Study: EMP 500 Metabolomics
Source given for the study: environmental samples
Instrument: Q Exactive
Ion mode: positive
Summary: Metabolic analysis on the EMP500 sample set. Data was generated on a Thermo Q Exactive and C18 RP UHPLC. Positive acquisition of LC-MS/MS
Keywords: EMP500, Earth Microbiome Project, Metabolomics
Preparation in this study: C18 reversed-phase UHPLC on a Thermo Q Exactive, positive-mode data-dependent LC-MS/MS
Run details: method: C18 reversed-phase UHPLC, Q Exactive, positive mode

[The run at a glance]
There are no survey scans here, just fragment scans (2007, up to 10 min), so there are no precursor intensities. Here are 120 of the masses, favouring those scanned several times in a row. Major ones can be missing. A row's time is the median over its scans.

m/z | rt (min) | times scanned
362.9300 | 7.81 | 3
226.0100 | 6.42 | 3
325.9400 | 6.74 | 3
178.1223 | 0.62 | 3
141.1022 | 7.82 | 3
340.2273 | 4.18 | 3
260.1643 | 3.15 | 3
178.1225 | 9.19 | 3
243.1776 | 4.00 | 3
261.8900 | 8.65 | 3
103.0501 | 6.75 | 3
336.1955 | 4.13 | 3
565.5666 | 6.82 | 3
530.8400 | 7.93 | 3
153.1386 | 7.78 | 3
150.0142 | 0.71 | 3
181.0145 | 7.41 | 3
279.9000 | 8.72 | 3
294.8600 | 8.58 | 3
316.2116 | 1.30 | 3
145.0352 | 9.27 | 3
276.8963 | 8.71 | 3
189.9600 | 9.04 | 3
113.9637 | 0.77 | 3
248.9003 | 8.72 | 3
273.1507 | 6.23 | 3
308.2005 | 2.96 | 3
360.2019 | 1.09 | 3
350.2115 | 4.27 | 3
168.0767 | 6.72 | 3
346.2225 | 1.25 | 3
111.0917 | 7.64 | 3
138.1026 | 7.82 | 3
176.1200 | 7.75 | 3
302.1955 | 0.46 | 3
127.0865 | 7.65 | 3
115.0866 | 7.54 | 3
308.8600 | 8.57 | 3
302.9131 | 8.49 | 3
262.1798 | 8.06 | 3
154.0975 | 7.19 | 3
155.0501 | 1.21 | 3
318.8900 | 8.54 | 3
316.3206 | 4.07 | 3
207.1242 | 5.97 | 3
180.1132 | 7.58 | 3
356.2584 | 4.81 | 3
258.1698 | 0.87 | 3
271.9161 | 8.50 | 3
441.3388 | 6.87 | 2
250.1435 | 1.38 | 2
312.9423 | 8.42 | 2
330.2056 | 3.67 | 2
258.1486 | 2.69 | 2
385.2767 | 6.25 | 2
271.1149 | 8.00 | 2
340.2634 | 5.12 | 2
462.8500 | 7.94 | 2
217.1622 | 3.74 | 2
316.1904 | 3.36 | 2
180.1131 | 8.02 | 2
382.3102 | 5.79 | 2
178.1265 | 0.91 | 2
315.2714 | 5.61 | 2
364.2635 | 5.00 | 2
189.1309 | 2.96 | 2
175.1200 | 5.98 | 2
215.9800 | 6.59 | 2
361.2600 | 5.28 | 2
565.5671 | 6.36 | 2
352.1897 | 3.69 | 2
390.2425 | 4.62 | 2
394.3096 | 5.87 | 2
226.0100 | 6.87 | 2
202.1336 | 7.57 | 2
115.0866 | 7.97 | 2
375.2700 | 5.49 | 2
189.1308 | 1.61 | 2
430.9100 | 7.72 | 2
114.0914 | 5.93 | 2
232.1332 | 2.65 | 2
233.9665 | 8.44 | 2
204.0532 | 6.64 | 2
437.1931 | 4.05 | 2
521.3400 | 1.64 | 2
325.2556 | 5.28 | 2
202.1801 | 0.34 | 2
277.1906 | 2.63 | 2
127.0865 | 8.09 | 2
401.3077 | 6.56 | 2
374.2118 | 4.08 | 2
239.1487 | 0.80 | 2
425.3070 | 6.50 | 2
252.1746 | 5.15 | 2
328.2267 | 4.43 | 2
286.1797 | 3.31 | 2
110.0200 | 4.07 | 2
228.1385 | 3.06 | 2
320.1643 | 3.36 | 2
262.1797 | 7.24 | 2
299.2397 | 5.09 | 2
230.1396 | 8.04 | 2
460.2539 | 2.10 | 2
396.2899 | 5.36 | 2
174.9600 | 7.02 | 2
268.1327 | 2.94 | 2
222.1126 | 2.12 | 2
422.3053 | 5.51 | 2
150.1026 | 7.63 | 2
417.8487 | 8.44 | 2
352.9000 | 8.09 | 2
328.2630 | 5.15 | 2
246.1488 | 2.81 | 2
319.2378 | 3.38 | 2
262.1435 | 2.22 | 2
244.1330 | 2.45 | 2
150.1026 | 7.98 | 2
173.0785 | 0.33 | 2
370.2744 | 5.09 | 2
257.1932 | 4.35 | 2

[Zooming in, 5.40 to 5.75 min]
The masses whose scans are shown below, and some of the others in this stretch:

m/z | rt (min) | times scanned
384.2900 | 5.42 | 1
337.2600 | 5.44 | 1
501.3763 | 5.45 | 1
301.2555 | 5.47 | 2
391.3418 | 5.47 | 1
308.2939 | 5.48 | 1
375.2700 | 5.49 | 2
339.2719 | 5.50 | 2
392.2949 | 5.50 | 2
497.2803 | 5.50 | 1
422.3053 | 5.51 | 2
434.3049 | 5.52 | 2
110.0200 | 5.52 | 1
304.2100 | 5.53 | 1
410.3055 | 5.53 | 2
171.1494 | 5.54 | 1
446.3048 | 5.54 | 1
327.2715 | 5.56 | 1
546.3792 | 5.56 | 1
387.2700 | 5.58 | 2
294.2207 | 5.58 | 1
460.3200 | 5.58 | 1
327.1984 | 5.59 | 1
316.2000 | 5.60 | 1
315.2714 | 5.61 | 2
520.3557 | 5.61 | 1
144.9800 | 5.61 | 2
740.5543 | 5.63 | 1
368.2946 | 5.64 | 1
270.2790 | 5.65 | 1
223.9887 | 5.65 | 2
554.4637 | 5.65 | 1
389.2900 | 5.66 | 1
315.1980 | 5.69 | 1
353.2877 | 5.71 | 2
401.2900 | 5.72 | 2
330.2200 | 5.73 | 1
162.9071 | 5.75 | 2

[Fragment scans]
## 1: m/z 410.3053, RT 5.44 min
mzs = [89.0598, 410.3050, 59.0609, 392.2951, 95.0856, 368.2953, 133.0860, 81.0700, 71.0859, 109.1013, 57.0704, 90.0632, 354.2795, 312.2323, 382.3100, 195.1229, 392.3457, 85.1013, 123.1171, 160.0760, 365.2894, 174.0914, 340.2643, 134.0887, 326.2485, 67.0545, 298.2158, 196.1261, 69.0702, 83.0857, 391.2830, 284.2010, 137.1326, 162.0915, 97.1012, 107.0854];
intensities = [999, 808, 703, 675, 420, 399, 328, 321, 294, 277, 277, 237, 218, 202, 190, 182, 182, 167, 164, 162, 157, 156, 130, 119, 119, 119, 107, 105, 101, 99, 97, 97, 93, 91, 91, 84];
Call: Mass differences fit H2O to 392.2951, CO to 382.3100, C2H2O to 368.2953. By mass alone: 137.1326 C10H17+, 133.0860 C6H13O3+, 123.1171 C9H15+, 109.1013 C8H13+, 107.0854 C8H11+, 97.1012 C7H13+, 95.0856 C7H11+, 89.0598 C4H9O2+, 85.1013 C6H13+, 83.0857 C6H11+, 81.0700 C6H9+, 71.0859 C5H11+, 69.0702 C5H9+, 67.0545 C5H7+, 59.0609 C2H7N2+, 57.0704 C4H9+.

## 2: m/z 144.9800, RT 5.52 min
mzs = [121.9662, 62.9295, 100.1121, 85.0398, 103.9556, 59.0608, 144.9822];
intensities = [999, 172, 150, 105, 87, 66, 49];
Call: Reads as inorganic or metal-containing ion. A better scan would help confirm this. Confidence 0.78.

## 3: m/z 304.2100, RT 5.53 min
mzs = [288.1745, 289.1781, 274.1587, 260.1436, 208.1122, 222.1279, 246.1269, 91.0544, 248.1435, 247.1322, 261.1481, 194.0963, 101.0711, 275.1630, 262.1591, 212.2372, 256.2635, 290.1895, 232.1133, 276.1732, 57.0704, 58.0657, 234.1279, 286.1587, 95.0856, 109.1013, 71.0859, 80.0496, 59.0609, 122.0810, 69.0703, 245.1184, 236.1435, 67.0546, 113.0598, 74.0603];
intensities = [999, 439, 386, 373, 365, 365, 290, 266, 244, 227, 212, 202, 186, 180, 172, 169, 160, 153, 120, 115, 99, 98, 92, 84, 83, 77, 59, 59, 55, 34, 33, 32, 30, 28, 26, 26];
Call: By mass alone: 109.1013 C8H13+, 101.0711 C4H9N2O+, 95.0856 C7H11+, 91.0544 C7H7+, 80.0496 C5H6N+, 71.0859 C5H11+, 59.0609 C2H7N2+, 58.0657 C3H8N+, 57.0704 C4H9+.

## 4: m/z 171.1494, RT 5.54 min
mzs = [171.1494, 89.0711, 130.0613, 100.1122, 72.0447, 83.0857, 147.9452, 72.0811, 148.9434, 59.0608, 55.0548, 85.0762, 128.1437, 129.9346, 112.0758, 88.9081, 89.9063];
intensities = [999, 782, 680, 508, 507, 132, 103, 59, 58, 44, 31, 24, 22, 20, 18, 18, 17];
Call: Likely formula C9H18N2O ([M+H]+, ion C9H19N2O+). Confidence 0.92.
Annotated peaks: 59.0608 C2H7N2+; 72.0447 C3H6NO+; 72.0811 C4H10N+; 83.0857 C6H11+; 89.0711 C3H9N2O+; 100.1122 C6H14N+; 171.1494 precursor

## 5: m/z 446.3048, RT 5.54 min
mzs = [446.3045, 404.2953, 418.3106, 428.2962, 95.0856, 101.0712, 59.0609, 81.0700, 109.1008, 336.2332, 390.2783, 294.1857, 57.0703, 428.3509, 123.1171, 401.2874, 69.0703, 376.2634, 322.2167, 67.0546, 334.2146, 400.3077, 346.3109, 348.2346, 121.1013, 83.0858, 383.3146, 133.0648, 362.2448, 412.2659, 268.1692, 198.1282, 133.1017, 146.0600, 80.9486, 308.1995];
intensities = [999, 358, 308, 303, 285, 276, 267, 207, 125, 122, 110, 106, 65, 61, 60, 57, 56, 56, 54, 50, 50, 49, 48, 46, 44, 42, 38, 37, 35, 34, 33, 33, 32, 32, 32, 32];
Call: Mass differences fit CO to 418.3106, C2H2O to 404.2953. Candidate ion formulas, none certain: C30H40NO2+ 0.80; C22H44N3O4S+ 0.20. Assuming C30H40NO2+: fragment formulas: 428.2962 C30H38NO+, 418.3106 C29H40NO+, 404.2953 C28H38NO+, 390.2783 C27H36NO+, 376.2634 C26H34NO+, 336.2332 C23H30NO+, 322.2167 C22H28NO+, 294.1857 C20H24NO+, 268.1692 C18H22NO+, 198.1282 C14H16N+, 146.0600 C9H8NO+, 133.1017 C10H13+, 133.0648 C9H9O+, 123.1171 C9H15+, 121.1013 C9H13+, 109.1008 C8H13+, 95.0856 C7H11+, 83.0858 C6H11+, 81.0700 C6H9+, 69.0703 C5H9+, 67.0546 C5H7+, 57.0703 C4H9+.

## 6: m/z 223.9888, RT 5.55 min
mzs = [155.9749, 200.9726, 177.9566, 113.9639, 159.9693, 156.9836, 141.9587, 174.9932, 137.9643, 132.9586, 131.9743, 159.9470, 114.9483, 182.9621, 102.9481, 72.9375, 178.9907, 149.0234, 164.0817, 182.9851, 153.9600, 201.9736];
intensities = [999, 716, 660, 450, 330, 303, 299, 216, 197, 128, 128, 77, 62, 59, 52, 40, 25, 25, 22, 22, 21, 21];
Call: Reads as inorganic or metal-containing ion. Confidence 0.80.

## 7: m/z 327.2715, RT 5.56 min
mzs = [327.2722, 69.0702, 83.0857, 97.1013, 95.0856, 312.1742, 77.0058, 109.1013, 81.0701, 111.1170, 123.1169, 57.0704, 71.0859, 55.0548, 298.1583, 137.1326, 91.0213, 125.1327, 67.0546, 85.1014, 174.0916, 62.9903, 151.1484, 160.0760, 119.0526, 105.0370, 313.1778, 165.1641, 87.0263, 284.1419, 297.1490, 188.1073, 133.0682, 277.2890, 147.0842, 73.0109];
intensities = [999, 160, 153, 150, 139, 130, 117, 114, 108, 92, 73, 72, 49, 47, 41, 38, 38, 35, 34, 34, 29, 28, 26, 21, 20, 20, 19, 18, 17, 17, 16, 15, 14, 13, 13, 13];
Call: By mass alone: 165.1641 C12H21+, 151.1484 C11H19+, 137.1326 C10H17+, 125.1327 C9H17+, 123.1169 C9H15+, 111.1170 C8H15+, 109.1013 C8H13+, 97.1013 C7H13+, 95.0856 C7H11+, 85.1014 C6H13+, 83.0857 C6H11+, 81.0701 C6H9+, 71.0859 C5H11+, 69.0702 C5H9+, 67.0546 C5H7+, 57.0704 C4H9+, 55.0548 C4H7+. Candidate ion formulas, none certain: C20H39OS+ 0.25.

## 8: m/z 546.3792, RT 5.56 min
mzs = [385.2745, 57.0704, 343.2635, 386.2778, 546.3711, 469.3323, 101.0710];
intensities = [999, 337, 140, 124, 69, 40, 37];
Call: Likely formula C32H48O6 ([M+NH4]+, ion C32H52NO6+). Confidence 0.92. Likely class: Prenol lipids.
Annotated peaks: 57.0704 C4H9+; 343.2635 C23H35O2+; 385.2745 C25H37O3+; 469.3323 C30H45O4+

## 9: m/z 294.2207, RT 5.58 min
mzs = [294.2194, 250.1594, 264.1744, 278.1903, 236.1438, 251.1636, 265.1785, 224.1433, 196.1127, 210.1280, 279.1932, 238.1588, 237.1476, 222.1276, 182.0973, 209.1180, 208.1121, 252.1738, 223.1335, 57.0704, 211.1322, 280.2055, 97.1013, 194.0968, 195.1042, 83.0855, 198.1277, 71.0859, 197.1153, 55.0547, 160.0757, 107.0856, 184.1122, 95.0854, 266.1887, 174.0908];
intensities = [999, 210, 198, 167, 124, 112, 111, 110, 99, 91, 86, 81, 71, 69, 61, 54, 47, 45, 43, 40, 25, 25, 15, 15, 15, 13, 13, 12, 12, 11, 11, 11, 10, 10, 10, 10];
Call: Mass differences fit C3H6 to 252.1738, C4H8 to 238.1588. By mass alone: 107.0856 C8H11+, 97.1013 C7H13+, 83.0855 C6H11+, 71.0859 C5H11+, 57.0704 C4H9+, 55.0547 C4H7+. Candidate ion formulas, none certain: C21H28N+ 0.33.

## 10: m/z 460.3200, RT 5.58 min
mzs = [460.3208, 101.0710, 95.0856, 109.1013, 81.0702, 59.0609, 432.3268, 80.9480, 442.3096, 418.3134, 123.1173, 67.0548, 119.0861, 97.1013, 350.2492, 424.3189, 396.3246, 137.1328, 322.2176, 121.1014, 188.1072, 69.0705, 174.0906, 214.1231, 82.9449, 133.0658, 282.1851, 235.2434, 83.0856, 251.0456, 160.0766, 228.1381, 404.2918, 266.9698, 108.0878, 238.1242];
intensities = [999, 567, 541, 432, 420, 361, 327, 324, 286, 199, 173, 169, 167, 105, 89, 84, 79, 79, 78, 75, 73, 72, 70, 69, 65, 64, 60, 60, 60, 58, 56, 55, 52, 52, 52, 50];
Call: Mass differences fit H2O to 442.3096, CO to 432.3268. By mass alone: 137.1328 C10H17+, 123.1173 C9H15+, 121.1014 C9H13+, 119.0861 C9H11+, 109.1013 C8H13+, 101.0710 C4H9N2O+, 97.1013 C7H13+, 95.0856 C7H11+, 83.0856 C6H11+, 81.0702 C6H9+, 69.0705 C5H9+, 67.0548 C5H7+, 59.0609 C2H7N2+. Candidate ion formulas, none certain: C23H46N3O4S+ 0.20.

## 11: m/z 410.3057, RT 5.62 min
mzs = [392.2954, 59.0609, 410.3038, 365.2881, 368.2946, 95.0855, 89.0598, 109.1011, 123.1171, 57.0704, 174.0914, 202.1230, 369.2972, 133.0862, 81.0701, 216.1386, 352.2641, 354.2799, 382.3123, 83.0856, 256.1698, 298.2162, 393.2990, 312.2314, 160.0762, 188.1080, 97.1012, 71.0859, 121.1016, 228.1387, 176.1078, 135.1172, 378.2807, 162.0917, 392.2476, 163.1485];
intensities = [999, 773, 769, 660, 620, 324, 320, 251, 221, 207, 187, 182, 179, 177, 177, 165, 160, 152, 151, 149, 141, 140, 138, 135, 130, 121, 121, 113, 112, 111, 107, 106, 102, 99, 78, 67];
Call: Mass differences fit H2O to 392.2954, CO to 382.3123, CH4O to 378.2807, C2H2O to 368.2946. By mass alone: 163.1485 C12H19+, 135.1172 C10H15+, 133.0862 C6H13O3+, 123.1171 C9H15+, 121.1016 C9H13+, 109.1011 C8H13+, 97.1012 C7H13+, 95.0855 C7H11+, 89.0598 C4H9O2+, 83.0856 C6H11+, 81.0701 C6H9+, 71.0859 C5H11+, 59.0609 C2H7N2+, 57.0704 C4H9+.

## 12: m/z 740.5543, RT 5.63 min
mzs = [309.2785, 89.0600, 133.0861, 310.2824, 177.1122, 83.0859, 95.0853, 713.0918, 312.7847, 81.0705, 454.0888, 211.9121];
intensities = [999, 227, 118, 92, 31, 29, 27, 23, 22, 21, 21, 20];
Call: Likely formula C38H74O12 ([M+NH4]+, ion C38H78NO12+). Confidence 0.99. Likely class: Fatty Acyls.
Annotated peaks: 89.0600 C4H9O2+; 133.0861 C6H13O3+; 309.2785 C20H37O2+
Structure candidates for C38H74O12 [M+NH4]+, most likely first: CCCCCCCCC=CCCCCCCCC(=O)OCCOCCOCCOCCOCCOCCOCCOCCOCCOCCO (in silico) (0.22); not listed (0.78)

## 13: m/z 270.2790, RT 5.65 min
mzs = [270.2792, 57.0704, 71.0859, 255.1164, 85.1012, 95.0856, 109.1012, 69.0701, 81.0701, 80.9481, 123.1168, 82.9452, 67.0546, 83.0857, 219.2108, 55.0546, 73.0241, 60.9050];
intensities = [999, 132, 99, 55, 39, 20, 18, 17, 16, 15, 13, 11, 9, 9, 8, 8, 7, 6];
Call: The ion is C17H36NO+. Confidence 1.00.
Annotated peaks: 55.0546 C4H7+; 57.0704 C4H9+; 67.0546 C5H7+; 69.0701 C5H9+; 71.0859 C5H11+; 81.0701 C6H9+; 83.0857 C6H11+; 85.1012 C6H13+; 95.0856 C7H11+; 109.1012 C8H13+; 123.1168 C9H15+; 270.2792 precursor

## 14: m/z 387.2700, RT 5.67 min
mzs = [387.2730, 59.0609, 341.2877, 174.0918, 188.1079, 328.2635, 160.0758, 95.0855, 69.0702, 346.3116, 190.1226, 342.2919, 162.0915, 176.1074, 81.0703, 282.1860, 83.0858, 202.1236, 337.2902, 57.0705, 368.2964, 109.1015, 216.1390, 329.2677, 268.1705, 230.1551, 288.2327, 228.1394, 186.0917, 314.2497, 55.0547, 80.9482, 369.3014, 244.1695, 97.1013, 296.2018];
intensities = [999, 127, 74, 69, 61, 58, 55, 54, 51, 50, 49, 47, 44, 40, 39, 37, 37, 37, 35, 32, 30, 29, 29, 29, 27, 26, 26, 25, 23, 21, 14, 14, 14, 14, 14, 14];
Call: By mass alone: 109.1015 C8H13+, 97.1013 C7H13+, 95.0855 C7H11+, 83.0858 C6H11+, 81.0703 C6H9+, 69.0702 C5H9+, 59.0609 C2H7N2+, 57.0705 C4H9+, 55.0547 C4H7+.

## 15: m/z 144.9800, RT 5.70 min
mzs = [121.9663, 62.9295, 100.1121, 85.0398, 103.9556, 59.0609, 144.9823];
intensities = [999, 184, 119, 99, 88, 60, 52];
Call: Reads as inorganic or metal-containing ion. A better scan would help confirm this. Confidence 0.78.

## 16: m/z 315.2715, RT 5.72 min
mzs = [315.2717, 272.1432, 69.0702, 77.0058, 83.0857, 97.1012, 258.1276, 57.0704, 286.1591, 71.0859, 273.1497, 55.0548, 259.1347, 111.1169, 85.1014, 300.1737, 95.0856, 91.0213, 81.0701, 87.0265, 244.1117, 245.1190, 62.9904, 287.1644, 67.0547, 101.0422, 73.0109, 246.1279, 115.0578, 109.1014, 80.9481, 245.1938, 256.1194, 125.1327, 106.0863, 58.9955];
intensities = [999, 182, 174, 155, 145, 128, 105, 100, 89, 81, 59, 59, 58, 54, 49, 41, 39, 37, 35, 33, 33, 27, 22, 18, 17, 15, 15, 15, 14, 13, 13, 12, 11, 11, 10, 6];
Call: By mass alone: 125.1327 C9H17+, 111.1169 C8H15+, 109.1014 C8H13+, 106.0863 C4H12NO2+, 97.1012 C7H13+, 95.0856 C7H11+, 85.1014 C6H13+, 83.0857 C6H11+, 81.0701 C6H9+, 71.0859 C5H11+, 69.0702 C5H9+, 67.0547 C5H7+, 57.0704 C4H9+, 55.0548 C4H7+.

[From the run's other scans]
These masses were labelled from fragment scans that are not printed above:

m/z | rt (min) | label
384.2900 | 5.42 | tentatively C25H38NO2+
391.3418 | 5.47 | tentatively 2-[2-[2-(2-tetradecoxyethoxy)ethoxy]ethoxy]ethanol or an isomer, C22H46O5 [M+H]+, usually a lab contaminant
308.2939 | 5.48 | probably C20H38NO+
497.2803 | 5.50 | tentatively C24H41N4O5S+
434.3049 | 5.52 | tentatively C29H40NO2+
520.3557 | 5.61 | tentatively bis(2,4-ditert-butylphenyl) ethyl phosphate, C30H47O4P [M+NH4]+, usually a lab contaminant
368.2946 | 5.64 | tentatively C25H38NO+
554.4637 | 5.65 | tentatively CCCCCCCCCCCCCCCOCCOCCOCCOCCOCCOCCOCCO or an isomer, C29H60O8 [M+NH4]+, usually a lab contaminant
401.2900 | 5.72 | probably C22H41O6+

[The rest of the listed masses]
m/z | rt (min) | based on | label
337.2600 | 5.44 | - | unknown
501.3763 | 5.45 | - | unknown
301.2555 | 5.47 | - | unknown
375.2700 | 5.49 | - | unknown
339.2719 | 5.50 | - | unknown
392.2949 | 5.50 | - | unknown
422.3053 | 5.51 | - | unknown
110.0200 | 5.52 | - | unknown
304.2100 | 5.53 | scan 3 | unknown
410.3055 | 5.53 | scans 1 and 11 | unknown
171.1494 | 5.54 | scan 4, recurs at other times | probably C9H18N2O [M+H]+ (perhaps background, or a peak's tail)
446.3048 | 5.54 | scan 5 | unknown
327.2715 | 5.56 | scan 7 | unknown
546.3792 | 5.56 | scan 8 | probably C32H48O6 [M+NH4]+
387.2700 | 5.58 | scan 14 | unknown
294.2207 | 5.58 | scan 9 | unknown
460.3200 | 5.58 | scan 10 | unknown
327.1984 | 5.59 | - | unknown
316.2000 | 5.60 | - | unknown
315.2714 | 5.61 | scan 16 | unknown
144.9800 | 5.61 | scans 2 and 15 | probably an inorganic or metal-containing ion
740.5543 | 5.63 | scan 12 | probably C38H74O12 [M+NH4]+
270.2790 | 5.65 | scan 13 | C17H36NO+
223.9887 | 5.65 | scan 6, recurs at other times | probably an inorganic or metal-containing ion (perhaps background, or a peak's tail)
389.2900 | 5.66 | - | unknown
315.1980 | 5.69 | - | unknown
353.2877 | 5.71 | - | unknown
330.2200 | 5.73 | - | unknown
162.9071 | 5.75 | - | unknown